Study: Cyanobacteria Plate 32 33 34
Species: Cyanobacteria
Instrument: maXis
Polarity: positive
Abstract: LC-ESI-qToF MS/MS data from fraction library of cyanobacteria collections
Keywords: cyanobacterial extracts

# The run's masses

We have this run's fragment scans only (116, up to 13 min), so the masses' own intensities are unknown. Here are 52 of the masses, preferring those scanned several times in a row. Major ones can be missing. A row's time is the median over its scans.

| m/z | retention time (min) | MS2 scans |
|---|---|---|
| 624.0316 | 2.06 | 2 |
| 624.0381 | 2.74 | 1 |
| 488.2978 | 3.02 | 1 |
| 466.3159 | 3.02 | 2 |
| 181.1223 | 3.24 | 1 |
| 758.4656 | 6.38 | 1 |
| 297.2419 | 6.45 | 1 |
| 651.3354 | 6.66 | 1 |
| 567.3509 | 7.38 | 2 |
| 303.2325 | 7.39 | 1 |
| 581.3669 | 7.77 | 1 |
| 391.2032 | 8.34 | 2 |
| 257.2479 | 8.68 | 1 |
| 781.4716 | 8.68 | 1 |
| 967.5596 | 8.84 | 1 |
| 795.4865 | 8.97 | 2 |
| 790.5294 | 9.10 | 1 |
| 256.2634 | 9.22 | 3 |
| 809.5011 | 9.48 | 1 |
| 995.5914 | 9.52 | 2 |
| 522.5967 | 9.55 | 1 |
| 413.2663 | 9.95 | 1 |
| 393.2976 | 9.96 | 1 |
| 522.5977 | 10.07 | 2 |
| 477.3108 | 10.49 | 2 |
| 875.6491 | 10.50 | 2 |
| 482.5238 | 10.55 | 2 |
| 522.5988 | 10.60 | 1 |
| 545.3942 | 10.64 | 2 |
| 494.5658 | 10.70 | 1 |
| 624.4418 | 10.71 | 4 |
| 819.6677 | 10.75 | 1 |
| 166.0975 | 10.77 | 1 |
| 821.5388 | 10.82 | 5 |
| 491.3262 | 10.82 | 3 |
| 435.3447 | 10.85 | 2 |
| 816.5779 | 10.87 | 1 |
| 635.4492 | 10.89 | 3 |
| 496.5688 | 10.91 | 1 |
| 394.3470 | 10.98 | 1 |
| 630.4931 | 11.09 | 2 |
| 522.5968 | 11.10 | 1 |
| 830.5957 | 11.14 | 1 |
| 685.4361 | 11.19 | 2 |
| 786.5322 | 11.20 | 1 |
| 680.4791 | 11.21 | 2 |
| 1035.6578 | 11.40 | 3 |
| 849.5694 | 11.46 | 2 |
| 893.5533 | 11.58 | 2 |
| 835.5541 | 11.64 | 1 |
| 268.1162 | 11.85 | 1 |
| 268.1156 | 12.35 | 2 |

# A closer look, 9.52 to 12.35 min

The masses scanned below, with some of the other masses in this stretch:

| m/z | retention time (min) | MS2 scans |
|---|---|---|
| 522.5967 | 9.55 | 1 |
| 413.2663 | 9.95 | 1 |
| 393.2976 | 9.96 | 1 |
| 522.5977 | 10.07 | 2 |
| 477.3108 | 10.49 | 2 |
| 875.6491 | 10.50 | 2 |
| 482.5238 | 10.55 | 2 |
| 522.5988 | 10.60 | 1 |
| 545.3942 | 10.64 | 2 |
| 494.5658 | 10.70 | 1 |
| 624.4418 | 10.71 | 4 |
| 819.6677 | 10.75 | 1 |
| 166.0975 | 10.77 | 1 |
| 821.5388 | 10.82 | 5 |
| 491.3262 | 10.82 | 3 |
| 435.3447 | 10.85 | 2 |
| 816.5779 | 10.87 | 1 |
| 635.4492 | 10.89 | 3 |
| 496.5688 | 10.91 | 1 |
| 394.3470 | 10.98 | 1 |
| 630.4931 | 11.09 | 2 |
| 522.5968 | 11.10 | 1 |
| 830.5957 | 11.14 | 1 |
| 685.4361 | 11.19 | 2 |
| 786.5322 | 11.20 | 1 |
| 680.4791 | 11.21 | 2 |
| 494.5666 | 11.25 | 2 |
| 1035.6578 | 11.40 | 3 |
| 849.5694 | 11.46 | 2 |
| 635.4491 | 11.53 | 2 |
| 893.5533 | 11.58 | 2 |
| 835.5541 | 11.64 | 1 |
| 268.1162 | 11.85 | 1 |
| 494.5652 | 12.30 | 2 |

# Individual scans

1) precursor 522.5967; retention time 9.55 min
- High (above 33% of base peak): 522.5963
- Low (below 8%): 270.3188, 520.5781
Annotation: Best ion formula, uncertain: C36H76N+. A better scan would help confirm this.

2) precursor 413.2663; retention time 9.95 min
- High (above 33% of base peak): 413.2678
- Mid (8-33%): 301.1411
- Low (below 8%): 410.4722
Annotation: [M+Na]+ of C24H38O4; a weak lead is Dioctyl Phthalate, CCCCCCCCOC(=O)c1ccccc1C(=O)OCCCCCCCC or something close to it. Class: Benzene and substituted derivatives. A better scan would help confirm this.
Fragment ions: 301.1411 C16H22NaO4+ (loss of C8H16); 413.2678 C24H38NaO4+ precursor

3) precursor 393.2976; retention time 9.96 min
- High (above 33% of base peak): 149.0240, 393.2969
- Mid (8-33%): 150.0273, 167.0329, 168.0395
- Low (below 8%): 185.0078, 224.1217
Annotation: Ion C22H42NaO4+, likely [M+Na]+ of C22H42O4; structure open.

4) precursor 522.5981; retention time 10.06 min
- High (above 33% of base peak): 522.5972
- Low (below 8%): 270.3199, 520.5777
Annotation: Best ion formula, uncertain: C36H76N+. A better scan would help confirm this.

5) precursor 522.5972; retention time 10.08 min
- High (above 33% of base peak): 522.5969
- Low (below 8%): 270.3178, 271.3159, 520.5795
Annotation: Best ion formula, uncertain: C36H76N+. A better scan would help confirm this.

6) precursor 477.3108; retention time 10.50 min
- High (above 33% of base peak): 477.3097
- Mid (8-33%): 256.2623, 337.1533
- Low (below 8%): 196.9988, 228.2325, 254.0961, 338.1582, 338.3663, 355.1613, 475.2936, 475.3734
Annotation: Ion C26H47NaO4P+, likely [M+Na]+ of C26H47O4P; structure open.

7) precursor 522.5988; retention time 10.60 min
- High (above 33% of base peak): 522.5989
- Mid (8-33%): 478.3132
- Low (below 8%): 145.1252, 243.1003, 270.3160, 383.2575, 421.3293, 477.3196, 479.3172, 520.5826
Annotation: Best ion formula, uncertain: C36H76N+.

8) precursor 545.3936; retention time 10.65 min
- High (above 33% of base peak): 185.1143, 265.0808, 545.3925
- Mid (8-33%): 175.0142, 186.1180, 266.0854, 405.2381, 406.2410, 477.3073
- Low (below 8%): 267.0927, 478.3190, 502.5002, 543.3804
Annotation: Formula candidates: C28H59NaO6P+, score 0.14. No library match.

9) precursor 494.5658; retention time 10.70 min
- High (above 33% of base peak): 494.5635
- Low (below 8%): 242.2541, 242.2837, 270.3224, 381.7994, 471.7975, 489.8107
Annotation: Best ion formula, uncertain: C34H72N+.

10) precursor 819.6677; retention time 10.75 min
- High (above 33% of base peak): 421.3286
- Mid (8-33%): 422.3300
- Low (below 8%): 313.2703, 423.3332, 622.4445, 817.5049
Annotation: Best ion formula, uncertain: C48H92NaO8+.

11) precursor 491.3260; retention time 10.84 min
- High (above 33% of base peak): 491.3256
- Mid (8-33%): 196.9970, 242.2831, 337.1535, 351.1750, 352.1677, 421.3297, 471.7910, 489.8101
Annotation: Best ion formula, uncertain: C27H49NaO4P+.

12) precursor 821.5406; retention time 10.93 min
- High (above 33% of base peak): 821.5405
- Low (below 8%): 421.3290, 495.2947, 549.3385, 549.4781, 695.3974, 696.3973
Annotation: Best ion formula, uncertain: C46H77O12+. Another ion of the same compound would help confirm this.
Fragment ions: 421.3290 C26H45O4+; 495.2947 C27H43O8+; 549.3385 C31H49O8+; 695.3974 C37H59O12+ (loss of C9H18); 821.5405 C46H77O12+ precursor

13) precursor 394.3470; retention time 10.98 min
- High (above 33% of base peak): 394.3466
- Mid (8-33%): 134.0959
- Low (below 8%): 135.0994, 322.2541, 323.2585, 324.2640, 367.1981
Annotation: [M+H]+ of C28H43N, probably DODPA, CC(C)(C)CC(C)(C)c1ccc(Nc2ccc(C(C)(C)CC(C)(C)C)cc2)cc1. Class: Benzene and substituted derivatives.
Fragment ions: 134.0959 C9H12N+; 322.2541 C23H32N+ (loss of C5H12); 323.2585 C23H33N+•; 394.3466 C28H44N+ precursor
Candidates for C28H43N [M+H]+, with the chance of each: DODPA, CC(C)(C)CC(C)(C)c1ccc(Nc2ccc(C(C)(C)CC(C)(C)C)cc2)cc1: 71%; CCCCCC(C)(C)c1ccc(Nc2ccc(C(C)(C)CCCCC)cc2)cc1: 12%; CCC(C)(C)C(C)(C)c1ccc(Nc2ccc(C(C)(C)C(C)(C)CC)cc2)cc1: 4%; not listed: 13%

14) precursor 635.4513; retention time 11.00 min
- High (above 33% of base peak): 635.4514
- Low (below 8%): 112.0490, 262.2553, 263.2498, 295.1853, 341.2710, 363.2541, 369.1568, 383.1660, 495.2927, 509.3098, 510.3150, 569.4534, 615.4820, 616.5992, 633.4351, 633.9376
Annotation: Ion C35H64NaO8+, likely [M+Na]+ of C35H64O8; structure open.

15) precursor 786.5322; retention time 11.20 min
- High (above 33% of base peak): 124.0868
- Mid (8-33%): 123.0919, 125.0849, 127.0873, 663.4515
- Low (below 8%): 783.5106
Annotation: Low-mass fragments fit 127.0873 C6H11N2O+, 123.0919 C7H11N2+. No confident formula. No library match.

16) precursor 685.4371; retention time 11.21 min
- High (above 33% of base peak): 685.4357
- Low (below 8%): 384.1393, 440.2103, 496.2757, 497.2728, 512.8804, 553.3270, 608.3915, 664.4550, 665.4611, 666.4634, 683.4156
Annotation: Best ion formula, uncertain: C42H63NaO4P+.

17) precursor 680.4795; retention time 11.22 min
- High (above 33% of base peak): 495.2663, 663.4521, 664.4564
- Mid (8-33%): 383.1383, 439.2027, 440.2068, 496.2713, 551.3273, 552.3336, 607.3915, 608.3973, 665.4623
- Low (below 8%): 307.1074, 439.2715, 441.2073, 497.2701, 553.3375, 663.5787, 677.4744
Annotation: [M+NH4]+ of C42H63O4P, probably Tris(2,4-di-tert-butylphenyl)phosphate, CC(C)(C)c1ccc(OP(=O)(Oc2ccc(C(C)(C)C)cc2C(C)(C)C)Oc2ccc(C(C)(C)C)cc2C(C)(C)C)c(C(C)(C)C)c1. Class: Organic phosphoric acids and derivatives.
Fragment ions: 383.1383 C22H24O4P+; 439.2027 C26H32O4P+; 495.2663 C30H40O4P+ (loss of C12H27N); 551.3273 C34H48O4P+ (loss of C8H19N); 552.3336 C34H49O4P+•; 607.3915 C38H56O4P+ (loss of C4H11N); 663.4521 C42H64O4P+ (loss of NH3)
Candidates for C42H63O4P [M+NH4]+, with the chance of each: Tris(2,4-di-tert-butylphenyl)phosphate, CC(C)(C)c1ccc(OP(=O)(Oc2ccc(C(C)(C)C)cc2C(C)(C)C)Oc2ccc(C(C)(C)C)cc2C(C)(C)C)c(C(C)(C)C)c1: 78%; not listed: 22%

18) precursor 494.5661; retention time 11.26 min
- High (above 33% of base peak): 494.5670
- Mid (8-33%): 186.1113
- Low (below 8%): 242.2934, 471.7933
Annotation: Best ion formula, uncertain: C34H72N+.

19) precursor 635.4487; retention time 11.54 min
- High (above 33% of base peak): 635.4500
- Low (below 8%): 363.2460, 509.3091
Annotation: Ion formula C35H64NaO8+; adduct and structure open. A better scan would help confirm this.

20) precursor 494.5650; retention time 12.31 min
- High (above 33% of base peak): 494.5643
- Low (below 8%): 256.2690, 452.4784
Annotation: Best ion formula, uncertain: C34H72N+. A better scan would help confirm this.

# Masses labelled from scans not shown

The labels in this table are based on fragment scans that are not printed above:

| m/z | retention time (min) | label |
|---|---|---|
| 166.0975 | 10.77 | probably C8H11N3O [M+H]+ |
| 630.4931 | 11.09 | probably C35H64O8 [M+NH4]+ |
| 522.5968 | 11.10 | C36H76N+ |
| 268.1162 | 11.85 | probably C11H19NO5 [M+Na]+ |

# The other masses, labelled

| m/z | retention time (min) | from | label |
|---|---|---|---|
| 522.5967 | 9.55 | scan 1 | tentatively C36H76N+ |
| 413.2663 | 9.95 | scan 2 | tentatively Dioctyl Phthalate or an isomer, C24H38O4 [M+Na]+, usually a lab contaminant |
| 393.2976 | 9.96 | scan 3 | probably C22H42O4 [M+Na]+ |
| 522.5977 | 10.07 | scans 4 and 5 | tentatively C36H76N+ |
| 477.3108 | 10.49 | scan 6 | probably C26H47O4P [M+Na]+ |
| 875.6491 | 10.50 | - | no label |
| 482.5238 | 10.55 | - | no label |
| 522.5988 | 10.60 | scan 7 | tentatively C36H76N+ |
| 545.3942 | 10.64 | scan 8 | no label |
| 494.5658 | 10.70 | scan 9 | tentatively C34H72N+ |
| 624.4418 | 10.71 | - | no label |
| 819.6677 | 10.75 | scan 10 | tentatively C48H92NaO8+ |
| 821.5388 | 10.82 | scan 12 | tentatively C46H77O12+ |
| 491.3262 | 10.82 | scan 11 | tentatively C27H49NaO4P+ |
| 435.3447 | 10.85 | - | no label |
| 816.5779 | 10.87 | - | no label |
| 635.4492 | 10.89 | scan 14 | probably C35H64O8 [M+Na]+ |
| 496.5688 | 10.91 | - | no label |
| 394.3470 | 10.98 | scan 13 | likely DODPA, C28H43N [M+H]+, usually a lab contaminant |
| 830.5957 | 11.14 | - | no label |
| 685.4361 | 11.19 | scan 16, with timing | probably [M+Na]+ of the molecule that gives 680.4791 (likely Tris(2,4-di-tert-butylphenyl)phosphate), usually a lab contaminant |
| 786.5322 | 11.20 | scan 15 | no label |
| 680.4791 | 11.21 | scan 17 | likely Tris(2,4-di-tert-butylphenyl)phosphate, C42H63O4P [M+NH4]+, usually a lab contaminant |
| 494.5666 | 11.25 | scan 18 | tentatively C34H72N+ |
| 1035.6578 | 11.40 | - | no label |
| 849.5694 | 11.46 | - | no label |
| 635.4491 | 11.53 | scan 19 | probably C35H64NaO8+ |
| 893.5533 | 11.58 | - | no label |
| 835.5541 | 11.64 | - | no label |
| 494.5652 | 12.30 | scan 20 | tentatively C34H72N+ |

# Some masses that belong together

- At 11.21 min, 2 masses probably come from one molecule, likely Tris(2,4-di-tert-butylphenyl)phosphate (C42H63O4P), usually a lab contaminant: 680.4791 [M+NH4]+ and 685.4361 [M+Na]+.